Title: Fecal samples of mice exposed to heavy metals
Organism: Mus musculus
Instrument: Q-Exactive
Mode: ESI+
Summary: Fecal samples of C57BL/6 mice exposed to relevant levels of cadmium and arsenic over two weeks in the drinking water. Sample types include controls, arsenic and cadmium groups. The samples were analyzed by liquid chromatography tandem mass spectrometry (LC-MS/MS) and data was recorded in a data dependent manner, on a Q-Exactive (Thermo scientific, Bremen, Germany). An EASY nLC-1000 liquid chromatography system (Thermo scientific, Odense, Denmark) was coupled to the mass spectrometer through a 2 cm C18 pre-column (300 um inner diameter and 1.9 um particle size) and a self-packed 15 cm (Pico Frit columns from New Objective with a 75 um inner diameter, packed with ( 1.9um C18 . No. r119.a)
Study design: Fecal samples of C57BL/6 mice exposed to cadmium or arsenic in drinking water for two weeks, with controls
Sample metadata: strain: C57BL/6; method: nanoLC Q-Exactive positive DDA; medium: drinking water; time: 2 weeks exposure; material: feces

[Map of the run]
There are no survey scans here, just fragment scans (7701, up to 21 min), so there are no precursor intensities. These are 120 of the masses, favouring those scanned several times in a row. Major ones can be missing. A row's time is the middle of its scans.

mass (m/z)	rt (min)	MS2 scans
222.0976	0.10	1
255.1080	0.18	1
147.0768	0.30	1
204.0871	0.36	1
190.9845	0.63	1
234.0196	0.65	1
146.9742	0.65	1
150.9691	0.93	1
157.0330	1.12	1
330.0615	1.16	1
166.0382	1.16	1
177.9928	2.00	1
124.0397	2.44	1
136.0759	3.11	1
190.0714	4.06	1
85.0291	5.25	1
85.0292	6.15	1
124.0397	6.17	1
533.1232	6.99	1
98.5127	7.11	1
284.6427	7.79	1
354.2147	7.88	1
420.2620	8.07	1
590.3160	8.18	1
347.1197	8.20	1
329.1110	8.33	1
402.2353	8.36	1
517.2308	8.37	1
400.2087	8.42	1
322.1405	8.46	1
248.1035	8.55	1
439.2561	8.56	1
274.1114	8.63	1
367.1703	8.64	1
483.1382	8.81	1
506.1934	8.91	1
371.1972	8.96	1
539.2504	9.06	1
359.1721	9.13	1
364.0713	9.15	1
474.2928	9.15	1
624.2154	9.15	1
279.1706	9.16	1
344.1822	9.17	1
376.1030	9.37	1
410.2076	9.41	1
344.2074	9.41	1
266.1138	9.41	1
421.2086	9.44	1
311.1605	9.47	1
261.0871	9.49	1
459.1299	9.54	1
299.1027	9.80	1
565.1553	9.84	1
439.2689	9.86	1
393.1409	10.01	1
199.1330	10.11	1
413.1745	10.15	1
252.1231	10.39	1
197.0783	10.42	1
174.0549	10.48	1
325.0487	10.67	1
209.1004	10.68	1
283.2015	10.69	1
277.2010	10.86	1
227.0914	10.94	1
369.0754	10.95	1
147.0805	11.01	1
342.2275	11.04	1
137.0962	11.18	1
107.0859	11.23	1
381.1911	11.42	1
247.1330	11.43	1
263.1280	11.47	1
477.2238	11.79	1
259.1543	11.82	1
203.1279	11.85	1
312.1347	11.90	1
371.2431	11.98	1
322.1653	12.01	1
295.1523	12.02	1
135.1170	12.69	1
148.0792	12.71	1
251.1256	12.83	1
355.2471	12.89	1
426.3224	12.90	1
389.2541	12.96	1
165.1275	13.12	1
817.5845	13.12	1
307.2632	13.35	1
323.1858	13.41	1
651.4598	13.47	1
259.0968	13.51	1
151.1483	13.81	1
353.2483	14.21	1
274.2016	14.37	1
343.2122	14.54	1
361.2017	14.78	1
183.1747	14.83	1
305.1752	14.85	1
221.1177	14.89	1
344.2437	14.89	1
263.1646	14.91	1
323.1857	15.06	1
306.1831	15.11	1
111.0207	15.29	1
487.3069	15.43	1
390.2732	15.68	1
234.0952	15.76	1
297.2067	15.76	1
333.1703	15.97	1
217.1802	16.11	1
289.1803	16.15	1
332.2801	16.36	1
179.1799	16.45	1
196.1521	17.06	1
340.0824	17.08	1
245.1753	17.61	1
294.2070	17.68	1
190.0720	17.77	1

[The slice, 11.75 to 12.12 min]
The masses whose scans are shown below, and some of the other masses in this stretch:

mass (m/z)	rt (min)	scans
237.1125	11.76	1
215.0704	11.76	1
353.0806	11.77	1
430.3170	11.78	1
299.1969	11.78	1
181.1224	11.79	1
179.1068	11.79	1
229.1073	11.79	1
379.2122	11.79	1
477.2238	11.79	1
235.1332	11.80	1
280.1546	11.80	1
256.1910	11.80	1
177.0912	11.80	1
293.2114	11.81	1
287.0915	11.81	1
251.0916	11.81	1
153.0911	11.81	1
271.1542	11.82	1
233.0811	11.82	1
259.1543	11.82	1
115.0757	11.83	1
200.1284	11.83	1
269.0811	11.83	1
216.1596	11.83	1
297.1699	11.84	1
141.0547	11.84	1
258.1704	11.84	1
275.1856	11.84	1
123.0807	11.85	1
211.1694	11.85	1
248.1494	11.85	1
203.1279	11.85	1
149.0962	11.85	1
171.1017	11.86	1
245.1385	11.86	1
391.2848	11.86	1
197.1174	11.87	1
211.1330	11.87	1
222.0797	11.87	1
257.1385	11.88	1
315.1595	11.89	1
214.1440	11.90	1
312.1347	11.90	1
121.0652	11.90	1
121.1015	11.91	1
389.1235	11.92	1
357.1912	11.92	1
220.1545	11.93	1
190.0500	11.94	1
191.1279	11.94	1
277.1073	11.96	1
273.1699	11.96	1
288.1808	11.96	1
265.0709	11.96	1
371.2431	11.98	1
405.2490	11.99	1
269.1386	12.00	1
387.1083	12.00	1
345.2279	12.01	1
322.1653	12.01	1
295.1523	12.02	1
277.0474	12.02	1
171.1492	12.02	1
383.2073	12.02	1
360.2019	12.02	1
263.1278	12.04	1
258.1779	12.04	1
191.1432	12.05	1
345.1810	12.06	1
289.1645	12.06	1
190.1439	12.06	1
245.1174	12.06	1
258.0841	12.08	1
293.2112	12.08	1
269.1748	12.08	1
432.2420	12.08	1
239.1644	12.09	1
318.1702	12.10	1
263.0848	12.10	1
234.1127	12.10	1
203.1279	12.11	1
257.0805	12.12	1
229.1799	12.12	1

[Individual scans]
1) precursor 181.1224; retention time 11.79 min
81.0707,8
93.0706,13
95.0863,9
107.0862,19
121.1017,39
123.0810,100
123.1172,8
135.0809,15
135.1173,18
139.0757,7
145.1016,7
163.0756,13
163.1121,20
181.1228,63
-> Composition C11H17O2+; not identified further.
Peak assignments: m/z 81.0707 C6H9+ | m/z 93.0706 C7H9+ loss of C4H8O2 | m/z 95.0863 C7H11+ loss of C4H6O2 | m/z 107.0862 C8H11+ loss of C3H6O2 | m/z 121.1017 C9H13+ loss of C2H4O2 | m/z 123.0810 C8H11O+ loss of C3H6O | m/z 123.1172 C9H15+ loss of C2H2O2 | m/z 135.0809 C9H11O+ loss of C2H6O | m/z 135.1173 C10H15+ loss of CH2O2 | m/z 139.0757 C8H11O2+ loss of C3H6 | m/z 145.1016 C11H13+ loss of 2 H2O | m/z 163.1121 C11H15O+ loss of H2O | m/z 181.1228 precursor

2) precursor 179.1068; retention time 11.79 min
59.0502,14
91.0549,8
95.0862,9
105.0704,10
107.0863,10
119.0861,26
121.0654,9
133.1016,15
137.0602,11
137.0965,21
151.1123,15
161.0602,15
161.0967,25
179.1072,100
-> Composition C11H15O2+; not identified further.
Peak assignments: m/z 59.0502 C3H7O+ | m/z 91.0549 C7H7+ loss of C4H8O2 | m/z 95.0862 C7H11+ loss of C4H4O2 | m/z 105.0704 C8H9+ loss of C3H6O2 | m/z 107.0863 C8H11+ loss of C3H4O2 | m/z 119.0861 C9H11+ loss of C2H4O2 | m/z 121.0654 C8H9O+ loss of C3H6O | m/z 133.1016 C10H13+ loss of CH2O2 | m/z 137.0602 C8H9O2+ loss of C3H6 | m/z 137.0965 C9H13O+ loss of C2H2O | m/z 151.1123 C10H15O+ loss of CO | m/z 161.0967 C11H13O+ loss of H2O | m/z 179.1072 precursor

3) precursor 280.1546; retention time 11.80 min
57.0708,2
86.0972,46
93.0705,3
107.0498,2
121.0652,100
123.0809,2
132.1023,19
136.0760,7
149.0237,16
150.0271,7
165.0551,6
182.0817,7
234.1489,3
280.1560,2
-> Composition C15H22NO4+; not identified further.
Peak assignments: m/z 86.0972 C5H12N+ | m/z 121.0652 C8H9O+ | m/z 132.1023 C6H14NO2+ | m/z 136.0760 C8H10NO+ | m/z 149.0237 C8H5O3+ | m/z 165.0551 C9H9O3+ | m/z 182.0817 C9H12NO3+ loss of C6H10O | m/z 280.1560 precursor

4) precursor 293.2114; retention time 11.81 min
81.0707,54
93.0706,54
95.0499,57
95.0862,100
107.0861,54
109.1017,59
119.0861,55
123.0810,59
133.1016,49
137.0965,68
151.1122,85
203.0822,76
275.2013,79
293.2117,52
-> Composition C18H29O3+; not identified further.
Peak assignments: m/z 81.0707 C6H9+ | m/z 93.0706 C7H9+ | m/z 95.0499 C6H7O+ | m/z 95.0862 C7H11+ | m/z 107.0861 C8H11+ | m/z 109.1017 C8H13+ | m/z 119.0861 C9H11+ | m/z 123.0810 C8H11O+ | m/z 133.1016 C10H13+ | m/z 137.0965 C9H13O+ | m/z 151.1122 C10H15O+ | m/z 275.2013 C18H27O2+ loss of H2O | m/z 293.2117 precursor

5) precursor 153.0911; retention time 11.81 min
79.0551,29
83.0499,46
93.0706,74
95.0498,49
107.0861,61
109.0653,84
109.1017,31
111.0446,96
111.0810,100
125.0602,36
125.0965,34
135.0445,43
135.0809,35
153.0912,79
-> Composition C9H13O2+; not identified further.
Peak assignments: m/z 79.0551 C6H7+ loss of C3H6O2 | m/z 83.0499 C5H7O+ loss of C4H6O | m/z 93.0706 C7H9+ loss of C2H4O2 | m/z 95.0498 C6H7O+ loss of C3H6O | m/z 107.0861 C8H11+ loss of CH2O2 | m/z 109.0653 C7H9O+ loss of C2H4O | m/z 109.1017 C8H13+ loss of CO2 | m/z 111.0446 C6H7O2+ loss of C3H6 | m/z 111.0810 C7H11O+ loss of C2H2O | m/z 125.0602 C7H9O2+ loss of C2H4 | m/z 125.0965 C8H13O+ loss of CO | m/z 135.0809 C9H11O+ loss of H2O | m/z 153.0912 precursor

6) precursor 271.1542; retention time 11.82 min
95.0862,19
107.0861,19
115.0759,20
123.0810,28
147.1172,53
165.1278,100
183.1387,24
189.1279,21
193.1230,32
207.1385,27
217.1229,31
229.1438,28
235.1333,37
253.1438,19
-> Composition C14H23O5+; not identified further.
Peak assignments: m/z 95.0862 C7H11+ | m/z 107.0861 C8H11+ | m/z 115.0759 C6H11O2+ | m/z 123.0810 C8H11O+ | m/z 147.1172 C11H15+ | m/z 165.1278 C11H17O+ | m/z 183.1387 C11H19O2+ loss of C3H4O3 | m/z 189.1279 C13H17O+ | m/z 193.1230 C12H17O2+ loss of C2H6O3 | m/z 207.1385 C13H19O2+ loss of CH2O2 + H2O | m/z 217.1229 C14H17O2+ loss of 3 H2O | m/z 229.1438 C12H21O4+ loss of C2H2O | m/z 235.1333 C14H19O3+ loss of 2 H2O | m/z 253.1438 C14H21O4+ loss of H2O

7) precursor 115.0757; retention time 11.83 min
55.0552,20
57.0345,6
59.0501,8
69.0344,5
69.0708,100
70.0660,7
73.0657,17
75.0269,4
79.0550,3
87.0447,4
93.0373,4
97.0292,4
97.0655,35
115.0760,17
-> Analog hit: Mevalolactone | CC1(O)CCOC(=O)C1 | [M+H]+ | delta -15.9949 | -O. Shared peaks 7, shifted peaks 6. So [M+H]+ of C6H10O2. Most simply one oxygen fewer (a deoxy form), position undetermined. The formula is firmer than the structure.
Peak assignments: m/z 55.0552 C4H7+ loss of C2H4O2 | m/z 59.0501 C3H7O+ loss of C3H4O | m/z 69.0344 C4H5O+ loss of C2H6O | m/z 69.0708 C5H9+ loss of CH2O2 | m/z 73.0657 C4H9O+ loss of C2H2O | m/z 79.0550 C6H7+ loss of 2 H2O | m/z 87.0447 C4H7O2+ loss of C2H4 | m/z 97.0655 C6H9O+ loss of H2O | m/z 115.0760 precursor

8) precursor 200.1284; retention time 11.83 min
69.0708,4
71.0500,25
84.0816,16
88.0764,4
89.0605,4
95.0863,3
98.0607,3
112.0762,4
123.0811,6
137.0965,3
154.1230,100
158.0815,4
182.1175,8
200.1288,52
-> Composition C10H18NO3+; not identified further. Possibly formed in the source.
Peak assignments: m/z 71.0500 C4H7O+ | m/z 84.0816 C5H10N+ | m/z 89.0605 C4H9O2+ | m/z 123.0811 C8H11O+ loss of C2H7NO2 | m/z 154.1230 C9H16NO+ loss of CH2O2 | m/z 182.1175 C10H16NO2+ loss of H2O | m/z 200.1288 precursor

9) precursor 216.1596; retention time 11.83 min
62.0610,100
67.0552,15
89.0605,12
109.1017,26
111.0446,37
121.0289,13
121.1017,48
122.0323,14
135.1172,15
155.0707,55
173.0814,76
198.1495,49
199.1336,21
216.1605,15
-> Composition C11H22NO3+; not identified further.
Peak assignments: m/z 62.0610 C2H8NO+ | m/z 67.0552 C5H7+ | m/z 109.1017 C8H13+ | m/z 111.0446 C6H7O2+ | m/z 121.1017 C9H13+ | m/z 135.1172 C10H15+ | m/z 198.1495 C11H20NO2+ loss of H2O | m/z 199.1336 C11H19O3+ loss of NH3 | m/z 216.1605 precursor

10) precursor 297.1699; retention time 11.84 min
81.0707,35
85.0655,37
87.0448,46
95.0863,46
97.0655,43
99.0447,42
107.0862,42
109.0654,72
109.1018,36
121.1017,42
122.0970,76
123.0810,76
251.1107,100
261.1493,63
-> Ion formula probably C16H25O5+. This scan alone may not settle the call.
Peak assignments: m/z 81.0707 C6H9+ | m/z 85.0655 C5H9O+ | m/z 87.0448 C4H7O2+ | m/z 95.0863 C7H11+ | m/z 97.0655 C6H9O+ | m/z 99.0447 C5H7O2+ | m/z 107.0862 C8H11+ | m/z 109.0654 C7H9O+ | m/z 109.1018 C8H13+ | m/z 121.1017 C9H13+ | m/z 123.0810 C8H11O+ | m/z 261.1493 C16H21O3+ loss of 2 H2O

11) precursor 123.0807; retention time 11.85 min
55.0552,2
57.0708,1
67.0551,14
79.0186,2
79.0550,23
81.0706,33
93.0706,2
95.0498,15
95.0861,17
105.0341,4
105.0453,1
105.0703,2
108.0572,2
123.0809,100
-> Composition C8H11O+; not identified further.
Peak assignments: m/z 55.0552 C4H7+ loss of C4H4O | m/z 57.0708 C4H9+ loss of C4H2O | m/z 67.0551 C5H7+ loss of C3H4O | m/z 79.0186 C5H3O+ loss of C3H8 | m/z 79.0550 C6H7+ loss of C2H4O | m/z 81.0706 C6H9+ loss of C2H2O | m/z 93.0706 C7H9+ loss of CH2O | m/z 95.0498 C6H7O+ loss of C2H4 | m/z 95.0861 C7H11+ loss of CO | m/z 105.0703 C8H9+ loss of H2O | m/z 123.0809 precursor

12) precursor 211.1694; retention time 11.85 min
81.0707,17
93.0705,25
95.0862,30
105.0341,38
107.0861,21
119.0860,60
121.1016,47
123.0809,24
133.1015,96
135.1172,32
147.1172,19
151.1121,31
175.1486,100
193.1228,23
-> C13H23O2+; most likely C13H22O2 as [M+H]+. No structure assigned.
Peak assignments: m/z 81.0707 C6H9+ | m/z 93.0705 C7H9+ | m/z 95.0862 C7H11+ | m/z 107.0861 C8H11+ | m/z 121.1016 C9H13+ loss of C4H10O2 | m/z 123.0809 C8H11O+ loss of C5H12O | m/z 133.1015 C10H13+ | m/z 135.1172 C10H15+ loss of C3H8O2 | m/z 147.1172 C11H15+ | m/z 151.1121 C10H15O+ loss of C3H8O | m/z 175.1486 C13H19+ loss of 2 H2O

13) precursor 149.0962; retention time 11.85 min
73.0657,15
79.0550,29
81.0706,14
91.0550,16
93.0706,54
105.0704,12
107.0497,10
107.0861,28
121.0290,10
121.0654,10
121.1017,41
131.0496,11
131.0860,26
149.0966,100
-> Composition C10H13O+; not identified further.
Peak assignments: m/z 73.0657 C4H9O+ loss of C6H4 | m/z 79.0550 C6H7+ loss of C4H6O | m/z 81.0706 C6H9+ loss of C4H4O | m/z 91.0550 C7H7+ loss of C3H6O | m/z 93.0706 C7H9+ loss of C3H4O | m/z 105.0704 C8H9+ loss of C2H4O | m/z 107.0497 C7H7O+ loss of C3H6 | m/z 107.0861 C8H11+ loss of C2H2O | m/z 121.0654 C8H9O+ loss of C2H4 | m/z 121.1017 C9H13+ loss of CO | m/z 131.0860 C10H11+ loss of H2O | m/z 149.0966 precursor

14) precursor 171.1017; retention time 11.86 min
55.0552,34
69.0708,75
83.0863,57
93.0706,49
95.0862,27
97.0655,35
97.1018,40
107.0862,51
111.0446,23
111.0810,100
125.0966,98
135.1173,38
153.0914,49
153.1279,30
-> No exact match. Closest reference: 6-[(2Z)-pent-2-en-1-yl]oxan-2-one, CCC=CCC1CCCC(=O)O1 ([M+H]+ 169.1223), shifted by +1.9793 (+O -CH2). (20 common, 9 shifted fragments) Formula C9H14O3, [M+H]+. The formula is firmer than the structure.
Peak assignments: m/z 55.0552 C4H7+ | m/z 69.0708 C5H9+ | m/z 83.0863 C6H11+ loss of C3H4O3 | m/z 93.0706 C7H9+ loss of C2H6O3 | m/z 95.0862 C7H11+ loss of C2H4O3 | m/z 97.0655 C6H9O+ loss of C3H6O2 | m/z 97.1018 C7H13+ loss of C2H2O3 | m/z 107.0862 C8H11+ loss of CH2O2 + H2O | m/z 111.0446 C6H7O2+ loss of C3H8O | m/z 111.0810 C7H11O+ loss of C2H4O2 | m/z 125.0966 C8H13O+ loss of CH2O2 | m/z 153.0914 C9H13O2+ loss of H2O

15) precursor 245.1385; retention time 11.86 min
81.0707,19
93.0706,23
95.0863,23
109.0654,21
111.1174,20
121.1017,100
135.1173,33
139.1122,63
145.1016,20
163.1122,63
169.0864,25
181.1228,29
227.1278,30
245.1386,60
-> C12H21O5+; most likely C12H20O5 as [M+H]+. No structure assigned.
Structure candidates for C12H20O5 [M+H]+, most likely first: Pandangolide 1a, CC1CCCCCC(O)C(=O)C(O)CC(=O)O1 0.09 | 6-[5-(carboxymethyl)oxolan-2-yl]hexanoic acid, O=C(O)CCCCCC1CCC(CC(=O)O)O1 0.05 | O=C(O)CCCCCCCC1OC(=O)CC1O 0.03 | something else 0.83
Peak assignments: m/z 81.0707 C6H9+ | m/z 93.0706 C7H9+ | m/z 95.0863 C7H11+ | m/z 109.0654 C7H9O+ | m/z 111.1174 C8H15+ | m/z 121.1017 C9H13+ | m/z 135.1173 C10H15+ | m/z 139.1122 C9H15O+ | m/z 145.1016 C11H13+ | m/z 163.1122 C11H15O+ | m/z 169.0864 C9H13O3+ loss of C3H8O2 | m/z 181.1228 C11H17O2+ loss of CH2O2 + H2O | m/z 227.1278 C12H19O4+ loss of H2O | m/z 245.1386 precursor

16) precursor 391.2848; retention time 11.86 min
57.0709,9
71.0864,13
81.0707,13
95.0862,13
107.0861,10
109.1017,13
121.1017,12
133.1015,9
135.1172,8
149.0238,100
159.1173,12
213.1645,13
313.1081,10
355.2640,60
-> Composition C24H39O4+; not identified further.
Peak assignments: m/z 57.0709 C4H9+ | m/z 71.0864 C5H11+ | m/z 81.0707 C6H9+ | m/z 95.0862 C7H11+ | m/z 107.0861 C8H11+ | m/z 109.1017 C8H13+ | m/z 121.1017 C9H13+ | m/z 133.1015 C10H13+ | m/z 135.1172 C10H15+ | m/z 149.0238 C8H5O3+ | m/z 159.1173 C12H15+ | m/z 213.1645 C16H21+ | m/z 355.2640 C24H35O2+ loss of 2 H2O

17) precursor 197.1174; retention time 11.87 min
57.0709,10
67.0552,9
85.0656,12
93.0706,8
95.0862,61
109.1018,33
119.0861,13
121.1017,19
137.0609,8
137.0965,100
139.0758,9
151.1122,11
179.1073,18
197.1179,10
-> Composition C11H17O3+; not identified further.
Peak assignments: m/z 57.0709 C4H9+ | m/z 67.0552 C5H7+ | m/z 85.0656 C5H9O+ | m/z 93.0706 C7H9+ | m/z 95.0862 C7H11+ | m/z 109.1018 C8H13+ loss of C3H4O3 | m/z 119.0861 C9H11+ loss of C2H6O3 | m/z 121.1017 C9H13+ loss of C2H4O3 | m/z 137.0609 C8H9O2+ loss of C3H8O | m/z 137.0965 C9H13O+ loss of C2H4O2 | m/z 139.0758 C8H11O2+ loss of C3H6O | m/z 151.1122 C10H15O+ loss of CH2O2 | m/z 179.1073 C11H15O2+ loss of H2O | m/z 197.1179 precursor

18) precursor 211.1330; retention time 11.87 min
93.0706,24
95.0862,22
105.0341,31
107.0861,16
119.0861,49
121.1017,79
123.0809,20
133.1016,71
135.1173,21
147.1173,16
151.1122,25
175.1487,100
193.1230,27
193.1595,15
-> C12H19O3+; most likely C12H18O3 as [M+H]+. No structure assigned.
Peak assignments: m/z 93.0706 C7H9+ | m/z 95.0862 C7H11+ | m/z 105.0341 C7H5O+ | m/z 107.0861 C8H11+ | m/z 119.0861 C9H11+ loss of C3H8O3 | m/z 121.1017 C9H13+ loss of C3H6O3 | m/z 123.0809 C8H11O+ loss of C4H8O2 | m/z 133.1016 C10H13+ loss of C2H6O3 | m/z 135.1173 C10H15+ loss of C2H4O3 | m/z 147.1173 C11H15+ loss of CH2O2 + H2O | m/z 151.1122 C10H15O+ loss of C2H4O2 | m/z 193.1230 C12H17O2+ loss of H2O

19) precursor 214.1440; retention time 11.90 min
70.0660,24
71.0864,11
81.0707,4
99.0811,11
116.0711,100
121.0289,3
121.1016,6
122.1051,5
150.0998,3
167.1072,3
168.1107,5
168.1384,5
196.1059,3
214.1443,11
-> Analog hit: a known compound | CCCCCCCCCCCC(=O)N1CCCC1C(=O)O | [M+H]+ | delta -84.0939 | -C6H12. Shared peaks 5, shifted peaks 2. Ion C11H20NO3+, neutral C11H19NO3. Treat the relationship as a lead only.
Peak assignments: m/z 70.0660 C4H8N+ | m/z 71.0864 C5H11+ | m/z 81.0707 C6H9+ | m/z 99.0811 C6H11O+ | m/z 116.0711 C5H10NO2+ loss of C6H10O | m/z 168.1384 C10H18NO+ loss of CH2O2 | m/z 214.1443 precursor

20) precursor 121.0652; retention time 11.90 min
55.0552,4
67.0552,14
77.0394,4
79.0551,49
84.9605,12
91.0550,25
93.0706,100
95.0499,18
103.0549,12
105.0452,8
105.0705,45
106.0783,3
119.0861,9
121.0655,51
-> Composition C8H9O+; not identified further.
Peak assignments: m/z 67.0552 C5H7+ loss of C3H2O | m/z 77.0394 C6H5+ loss of C2H4O | m/z 79.0551 C6H7+ loss of C2H2O | m/z 91.0550 C7H7+ loss of CH2O | m/z 93.0706 C7H9+ loss of CO | m/z 95.0499 C6H7O+ loss of C2H2 | m/z 103.0549 C8H7+ loss of H2O | m/z 121.0655 precursor

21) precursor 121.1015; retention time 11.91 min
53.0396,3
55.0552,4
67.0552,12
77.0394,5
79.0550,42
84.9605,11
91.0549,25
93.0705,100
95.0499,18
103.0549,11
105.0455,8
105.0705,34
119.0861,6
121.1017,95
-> Composition C9H13+; not identified further.
Structure candidates for C9H14O [M+H-H2O]+, most likely first: 2-methylocta-3,5,7-trien-2-ol, C=CC=CC=CC(C)(C)O 0.06 | nona-3,5,7-trien-2-ol, CC=CC=CC=CC(C)O 0.06 | 2,6-dimethylhept-5-en-3-yn-2-ol, CC(C)=CC#CC(C)(C)O 0.04 | something else 0.84
Peak assignments: m/z 67.0552 C5H7+ loss of C4H6 | m/z 77.0394 C6H5+ loss of C3H8 | m/z 79.0550 C6H7+ loss of C3H6 | m/z 91.0549 C7H7+ loss of C2H6 | m/z 93.0705 C7H9+ loss of C2H4 | m/z 105.0705 C8H9+ loss of CH4 | m/z 121.1017 precursor

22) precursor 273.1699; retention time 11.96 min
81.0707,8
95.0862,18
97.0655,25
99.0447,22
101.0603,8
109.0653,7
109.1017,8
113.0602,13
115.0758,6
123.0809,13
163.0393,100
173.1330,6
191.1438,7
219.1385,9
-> Ion formula probably C14H25O5+. This scan alone may not settle the call. Much of the strong signal is not assigned to this ion.

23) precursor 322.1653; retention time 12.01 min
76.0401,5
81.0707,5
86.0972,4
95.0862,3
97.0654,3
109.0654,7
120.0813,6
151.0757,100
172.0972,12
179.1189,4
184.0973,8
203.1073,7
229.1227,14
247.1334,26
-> C17H24NO5+; most likely C17H23NO5 as [M+H]+. No structure assigned. Class: Carboxylic acids and derivatives.
Structure candidates for C17H23NO5 [M+H]+, most likely first: Cc1c(O)cc2c(c1C)OC(C)(CCC(=O)NCC(=O)O)CC2 (in silico) 0.22 | something else 0.78
Peak assignments: m/z 76.0401 C2H6NO2+ | m/z 81.0707 C6H9+ | m/z 109.0654 C7H9O+ | m/z 120.0813 C8H10N+ | m/z 151.0757 C9H11O2+ | m/z 172.0972 C8H14NO3+ | m/z 184.0973 C9H14NO3+ | m/z 203.1073 C13H15O2+ | m/z 229.1227 C15H17O2+ loss of C2H7NO3 | m/z 247.1334 C15H19O3+ loss of C2H5NO2

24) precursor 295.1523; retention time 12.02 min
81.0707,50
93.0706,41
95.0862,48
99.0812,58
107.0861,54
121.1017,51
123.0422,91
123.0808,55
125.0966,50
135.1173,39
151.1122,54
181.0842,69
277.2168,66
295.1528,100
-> Composition C14H24NaO5+; not identified further. Another ion of the same compound would help confirm this.
Peak assignments: m/z 81.0707 C6H9+ | m/z 93.0706 C7H9+ | m/z 95.0862 C7H11+ | m/z 99.0812 C6H11O+ | m/z 107.0861 C8H11+ | m/z 121.1017 C9H13+ | m/z 123.0422 C5H8NaO2+ | m/z 123.0808 C8H11O+ | m/z 125.0966 C8H13O+ | m/z 135.1173 C10H15+ | m/z 151.1122 C10H15O+ | m/z 181.0842 C8H14NaO3+ | m/z 295.1528 precursor

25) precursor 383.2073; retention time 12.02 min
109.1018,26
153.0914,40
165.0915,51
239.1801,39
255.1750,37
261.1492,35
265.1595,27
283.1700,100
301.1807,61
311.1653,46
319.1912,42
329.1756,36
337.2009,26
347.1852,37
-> C20H31O7+; most likely C20H30O7 as [M+H]+. No structure assigned.
Peak assignments: m/z 109.1018 C8H13+ | m/z 153.0914 C9H13O2+ | m/z 165.0915 C10H13O2+ | m/z 239.1801 C18H23+ | m/z 255.1750 C18H23O+ | m/z 261.1492 C16H21O3+ | m/z 265.1595 C19H21O+ | m/z 283.1700 C19H23O2+ | m/z 301.1807 C19H25O3+ | m/z 311.1653 C20H23O3+ | m/z 319.1912 C19H27O4+ loss of CH2O2 + H2O | m/z 329.1756 C20H25O4+ loss of 3 H2O | m/z 337.2009 C19H29O5+ loss of CH2O2 | m/z 347.1852 C20H27O5+ loss of 2 H2O

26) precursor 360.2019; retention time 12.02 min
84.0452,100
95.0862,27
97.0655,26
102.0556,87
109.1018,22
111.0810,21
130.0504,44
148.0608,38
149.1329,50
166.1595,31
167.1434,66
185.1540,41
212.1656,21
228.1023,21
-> C17H30NO7+; most likely C17H29NO7 as [M+H]+. No structure assigned.
Structure candidates for C17H29NO7 [M+H]+, most likely first: O=C(O)CCCCCCCCCCC(=O)NC(CCC(=O)O)C(=O)O (in silico) 0.21 | something else 0.79
Peak assignments: m/z 84.0452 C4H6NO+ | m/z 95.0862 C7H11+ | m/z 97.0655 C6H9O+ | m/z 102.0556 C4H8NO2+ | m/z 109.1018 C8H13+ | m/z 111.0810 C7H11O+ | m/z 130.0504 C5H8NO3+ | m/z 148.0608 C5H10NO4+ | m/z 149.1329 C11H17+ | m/z 166.1595 C11H20N+ | m/z 167.1434 C11H19O+ | m/z 185.1540 C11H21O2+ | m/z 212.1656 C12H22NO2+ | m/z 228.1023 C14H14NO2+

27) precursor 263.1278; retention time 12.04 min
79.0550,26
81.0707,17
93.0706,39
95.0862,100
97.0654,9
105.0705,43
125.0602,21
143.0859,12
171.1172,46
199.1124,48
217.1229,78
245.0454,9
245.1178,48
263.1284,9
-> C15H19O4+; most likely C15H18O4 as [M+H]+. No structure assigned.
Peak assignments: m/z 79.0550 C6H7+ | m/z 81.0707 C6H9+ | m/z 93.0706 C7H9+ | m/z 95.0862 C7H11+ | m/z 97.0654 C6H9O+ | m/z 105.0705 C8H9+ | m/z 125.0602 C7H9O2+ | m/z 143.0859 C11H11+ | m/z 171.1172 C13H15+ loss of C2H4O4 | m/z 199.1124 C14H15O+ loss of CH2O2 + H2O | m/z 217.1229 C14H17O2+ loss of CH2O2 | m/z 245.1178 C15H17O3+ loss of H2O | m/z 263.1284 precursor

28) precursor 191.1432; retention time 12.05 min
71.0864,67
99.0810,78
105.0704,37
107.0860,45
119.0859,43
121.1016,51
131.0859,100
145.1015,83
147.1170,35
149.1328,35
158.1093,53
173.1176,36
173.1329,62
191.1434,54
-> Composition C13H19O+; not identified further.
Peak assignments: m/z 71.0864 C5H11+ | m/z 99.0810 C6H11O+ loss of C7H8 | m/z 105.0704 C8H9+ loss of C5H10O | m/z 107.0860 C8H11+ loss of C5H8O | m/z 119.0859 C9H11+ loss of C4H8O | m/z 121.1016 C9H13+ loss of C4H6O | m/z 131.0859 C10H11+ loss of C3H8O | m/z 145.1015 C11H13+ loss of C2H6O | m/z 147.1170 C11H15+ loss of C2H4O | m/z 149.1328 C11H17+ loss of C2H2O | m/z 158.1093 C12H14+• | m/z 173.1329 C13H17+ loss of H2O | m/z 191.1434 precursor

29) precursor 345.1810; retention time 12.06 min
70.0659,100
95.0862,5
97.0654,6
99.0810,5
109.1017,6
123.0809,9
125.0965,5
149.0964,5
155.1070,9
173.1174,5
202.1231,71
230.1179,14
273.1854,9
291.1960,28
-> C19H25N2O4+; most likely C19H24N2O4 as [M+H]+. No structure assigned.
Peak assignments: m/z 70.0659 C4H8N+ | m/z 95.0862 C7H11+ | m/z 97.0654 C6H9O+ | m/z 99.0810 C6H11O+ | m/z 109.1017 C8H13+ | m/z 123.0809 C8H11O+ | m/z 125.0965 C8H13O+ | m/z 149.0964 C10H13O+ | m/z 155.1070 C9H15O2+ | m/z 173.1174 C9H17O3+ | m/z 202.1231 C13H16NO+ | m/z 230.1179 C14H16NO2+ | m/z 273.1854 C18H25O2+ loss of CN2O2

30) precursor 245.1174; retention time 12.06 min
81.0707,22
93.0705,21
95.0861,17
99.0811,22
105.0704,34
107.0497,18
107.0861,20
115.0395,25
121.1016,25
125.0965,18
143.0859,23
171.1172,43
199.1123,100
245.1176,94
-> Elutes with scan 27, and the two masses fit one molecule, C15H18O4, as [M+H]+ there and [M+H-H2O]+ here. That would make the ion C15H17O3+.
Peak assignments: m/z 81.0707 C6H9+ | m/z 93.0705 C7H9+ | m/z 95.0861 C7H11+ | m/z 99.0811 C6H11O+ | m/z 105.0704 C8H9+ | m/z 107.0497 C7H7O+ | m/z 107.0861 C8H11+ | m/z 115.0395 C5H7O3+ | m/z 121.1016 C9H13+ | m/z 125.0965 C8H13O+ | m/z 143.0859 C11H11+ | m/z 171.1172 C13H15+ loss of C2H2O3 | m/z 199.1123 C14H15O+ loss of CH2O2 | m/z 245.1176 precursor

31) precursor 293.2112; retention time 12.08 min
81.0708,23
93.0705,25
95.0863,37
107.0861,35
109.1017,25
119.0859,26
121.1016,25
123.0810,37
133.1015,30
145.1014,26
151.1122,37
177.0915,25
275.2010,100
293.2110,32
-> Composition C18H29O3+; not identified further.
Peak assignments: m/z 81.0708 C6H9+ | m/z 93.0705 C7H9+ | m/z 95.0863 C7H11+ | m/z 107.0861 C8H11+ | m/z 109.1017 C8H13+ | m/z 119.0859 C9H11+ | m/z 121.1016 C9H13+ | m/z 123.0810 C8H11O+ | m/z 133.1015 C10H13+ | m/z 145.1014 C11H13+ | m/z 151.1122 C10H15O+ | m/z 177.0915 C11H13O2+ | m/z 275.2010 C18H27O2+ loss of H2O | m/z 293.2110 precursor

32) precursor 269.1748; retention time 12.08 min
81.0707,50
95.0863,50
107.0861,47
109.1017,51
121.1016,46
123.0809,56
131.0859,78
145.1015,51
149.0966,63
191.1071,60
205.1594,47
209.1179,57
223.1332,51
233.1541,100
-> Composition C15H25O4+; not identified further.
Peak assignments: m/z 81.0707 C6H9+ | m/z 95.0863 C7H11+ | m/z 107.0861 C8H11+ | m/z 109.1017 C8H13+ | m/z 121.1016 C9H13+ | m/z 123.0809 C8H11O+ | m/z 131.0859 C10H11+ | m/z 145.1015 C11H13+ | m/z 149.0966 C10H13O+ | m/z 191.1071 C12H15O2+ | m/z 205.1594 C14H21O+ loss of CH2O2 + H2O | m/z 209.1179 C12H17O3+ loss of C3H8O | m/z 223.1332 C13H19O3+ loss of C2H6O | m/z 233.1541 C15H21O2+ loss of 2 H2O

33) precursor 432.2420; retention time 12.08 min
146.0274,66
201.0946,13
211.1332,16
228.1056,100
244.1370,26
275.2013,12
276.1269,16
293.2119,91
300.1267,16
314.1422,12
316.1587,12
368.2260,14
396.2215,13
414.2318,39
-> C21H38NO6S+; most likely C21H37NO6S as [M+H]+. No structure assigned.
Structure candidates for C21H37NO6S [M+H]+, most likely first: CCCCCC(O)C(C=CC(=O)CCCCCCCC(=O)O)SCC(N)C(=O)O (in silico) 0.13 | CCCCCC1OC1C(CC(=O)CCCCCCCC(=O)O)SCC(N)C(=O)O (in silico) 0.07 | something else 0.80
Peak assignments: m/z 146.0274 C5H8NO2S+ | m/z 201.0946 C10H17O2S+ | m/z 211.1332 C12H19O3+ | m/z 228.1056 C11H18NO2S+ | m/z 244.1370 C12H22NO2S+ | m/z 275.2013 C18H27O2+ | m/z 276.1269 C12H22NO4S+ | m/z 293.2119 C18H29O3+ | m/z 300.1267 C14H22NO4S+ | m/z 314.1422 C15H24NO4S+ | m/z 316.1587 C15H26NO4S+ | m/z 368.2260 C20H34NO3S+ loss of CH2O2 + H2O | m/z 396.2215 C21H34NO4S+ loss of 2 H2O | m/z 414.2318 C21H36NO5S+ loss of H2O

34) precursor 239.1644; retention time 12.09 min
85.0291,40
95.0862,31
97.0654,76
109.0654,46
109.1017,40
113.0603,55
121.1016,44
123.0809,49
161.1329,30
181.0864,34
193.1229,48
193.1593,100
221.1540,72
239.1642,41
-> Composition C14H23O3+; not identified further.
Peak assignments: m/z 85.0291 C4H5O2+ | m/z 95.0862 C7H11+ | m/z 97.0654 C6H9O+ | m/z 109.0654 C7H9O+ | m/z 109.1017 C8H13+ | m/z 113.0603 C6H9O2+ | m/z 121.1016 C9H13+ | m/z 123.0809 C8H11O+ | m/z 161.1329 C12H17+ loss of C2H6O3 | m/z 181.0864 C10H13O3+ loss of C4H10 | m/z 193.1229 C12H17O2+ loss of C2H6O | m/z 193.1593 C13H21O+ loss of CH2O2 | m/z 221.1540 C14H21O2+ loss of H2O | m/z 239.1642 precursor

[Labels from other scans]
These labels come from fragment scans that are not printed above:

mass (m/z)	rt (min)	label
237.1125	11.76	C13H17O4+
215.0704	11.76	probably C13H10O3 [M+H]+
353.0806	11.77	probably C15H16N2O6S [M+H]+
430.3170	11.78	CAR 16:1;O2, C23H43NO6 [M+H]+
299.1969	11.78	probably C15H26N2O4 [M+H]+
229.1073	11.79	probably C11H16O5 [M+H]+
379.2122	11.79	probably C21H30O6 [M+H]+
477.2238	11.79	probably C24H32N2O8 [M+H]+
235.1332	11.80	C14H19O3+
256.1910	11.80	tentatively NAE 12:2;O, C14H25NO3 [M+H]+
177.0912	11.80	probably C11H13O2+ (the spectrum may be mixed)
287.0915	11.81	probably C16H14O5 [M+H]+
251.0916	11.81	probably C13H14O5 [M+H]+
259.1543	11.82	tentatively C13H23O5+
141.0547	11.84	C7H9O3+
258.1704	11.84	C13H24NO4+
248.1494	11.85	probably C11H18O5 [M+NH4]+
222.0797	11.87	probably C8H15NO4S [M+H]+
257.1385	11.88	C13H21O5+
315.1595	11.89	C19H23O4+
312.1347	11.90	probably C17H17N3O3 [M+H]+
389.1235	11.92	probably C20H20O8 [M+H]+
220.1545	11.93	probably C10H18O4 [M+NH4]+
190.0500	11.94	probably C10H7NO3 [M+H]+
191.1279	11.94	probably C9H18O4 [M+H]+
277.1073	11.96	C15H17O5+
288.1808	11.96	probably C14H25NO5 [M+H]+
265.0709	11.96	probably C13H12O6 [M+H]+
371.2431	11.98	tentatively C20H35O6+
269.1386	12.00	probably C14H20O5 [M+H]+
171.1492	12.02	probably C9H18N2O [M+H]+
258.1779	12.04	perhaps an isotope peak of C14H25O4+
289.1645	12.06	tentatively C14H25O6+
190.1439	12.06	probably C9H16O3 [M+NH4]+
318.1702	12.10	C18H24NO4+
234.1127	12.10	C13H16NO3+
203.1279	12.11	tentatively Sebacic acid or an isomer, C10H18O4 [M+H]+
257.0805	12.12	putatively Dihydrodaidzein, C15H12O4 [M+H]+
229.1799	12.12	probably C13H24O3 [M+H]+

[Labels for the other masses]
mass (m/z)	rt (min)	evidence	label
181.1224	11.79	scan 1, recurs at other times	C11H17O2+ (perhaps background, or a peak's tail)
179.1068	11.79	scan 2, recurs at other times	C11H15O2+ (perhaps background, or a peak's tail)
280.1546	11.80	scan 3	C15H22NO4+
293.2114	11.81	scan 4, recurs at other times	C18H29O3+ (perhaps background, or a peak's tail)
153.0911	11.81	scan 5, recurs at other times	C9H13O2+ (perhaps background, or a peak's tail)
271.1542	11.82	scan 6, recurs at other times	C14H23O5+ (perhaps background, or a peak's tail)
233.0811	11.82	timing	probably [M+H-H2O]+ of the molecule that gives 251.0916 (C13H14O5)
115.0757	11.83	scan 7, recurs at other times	probably C6H10O2 [M+H]+ (perhaps background, or a peak's tail)
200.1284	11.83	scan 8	C10H18NO3+
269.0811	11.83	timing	probably [M+H-H2O]+ of the molecule that gives 287.0915 (C16H14O5)
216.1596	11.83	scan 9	C11H22NO3+
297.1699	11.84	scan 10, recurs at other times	tentatively C16H25O5+ (perhaps background, or a peak's tail)
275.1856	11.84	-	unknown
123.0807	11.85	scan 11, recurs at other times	C8H11O+ (perhaps background, or a peak's tail)
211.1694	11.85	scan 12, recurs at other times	probably C13H22O2 [M+H]+ (perhaps background, or a peak's tail)
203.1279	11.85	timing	probably [M+H]+ of the molecule that gives 220.1545 (C10H18O4)
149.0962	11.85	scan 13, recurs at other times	C10H13O+ (perhaps background, or a peak's tail)
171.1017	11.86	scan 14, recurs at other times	probably C9H14O3 [M+H]+ (perhaps background, or a peak's tail)
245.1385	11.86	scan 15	probably C12H20O5 [M+H]+
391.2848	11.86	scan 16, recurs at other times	C24H39O4+ (perhaps background, or a peak's tail)
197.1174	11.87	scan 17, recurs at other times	C11H17O3+ (perhaps background, or a peak's tail)
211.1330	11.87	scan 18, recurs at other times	probably C12H18O3 [M+H]+ (perhaps background, or a peak's tail)
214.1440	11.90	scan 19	probably C11H19NO3 [M+H]+
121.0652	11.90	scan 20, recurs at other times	C8H9O+ (perhaps background, or a peak's tail)
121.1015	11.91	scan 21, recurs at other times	C9H13+ (perhaps background, or a peak's tail)
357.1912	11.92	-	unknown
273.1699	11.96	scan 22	tentatively C14H25O5+ (the spectrum may be mixed)
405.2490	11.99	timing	probably [2M+H]+ of the molecule that gives 220.1545 (C10H18O4)
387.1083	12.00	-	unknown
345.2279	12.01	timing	probably [2M+H]+ of the molecule that gives 190.1439 (C9H16O3)
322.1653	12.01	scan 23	probably C17H23NO5 [M+H]+
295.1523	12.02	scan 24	probably C14H24NaO5+
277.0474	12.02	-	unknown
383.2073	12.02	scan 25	probably C20H30O7 [M+H]+
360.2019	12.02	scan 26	probably C17H29NO7 [M+H]+
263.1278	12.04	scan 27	probably C15H18O4 [M+H]+
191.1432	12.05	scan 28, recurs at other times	C13H19O+ (perhaps background, or a peak's tail)
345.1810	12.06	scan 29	probably C19H24N2O4 [M+H]+
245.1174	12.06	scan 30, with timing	probably [M+H-H2O]+ of the molecule that gives 263.1278 (C15H18O4)
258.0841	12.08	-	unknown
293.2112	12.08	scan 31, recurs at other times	C18H29O3+ (perhaps background, or a peak's tail)
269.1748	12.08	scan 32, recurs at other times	C15H25O4+ (perhaps background, or a peak's tail)
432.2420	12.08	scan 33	probably C21H37NO6S [M+H]+
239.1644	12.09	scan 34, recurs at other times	C14H23O3+ (perhaps background, or a peak's tail)
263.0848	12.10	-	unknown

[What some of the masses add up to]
- At 11.81 min, 2 masses probably come from one molecule, C16H14O5: 287.0915 [M+H]+ and 269.0811 [M+H-H2O]+.
- At 11.81 min, 2 masses probably come from one molecule, C13H14O5: 251.0916 [M+H]+ and 233.0811 [M+H-H2O]+.
- At 11.93 min, 3 masses probably come from one molecule, C10H18O4: 220.1545 [M+NH4]+, 203.1279 [M+H]+ and 405.2490 [2M+H]+.
- At 12.04 min, 2 masses probably come from one molecule, C15H18O4: 263.1278 [M+H]+ and 245.1174 [M+H-H2O]+.
- At 12.06 min, 2 masses probably come from one molecule, C9H16O3: 190.1439 [M+NH4]+ and 345.2279 [2M+H]+.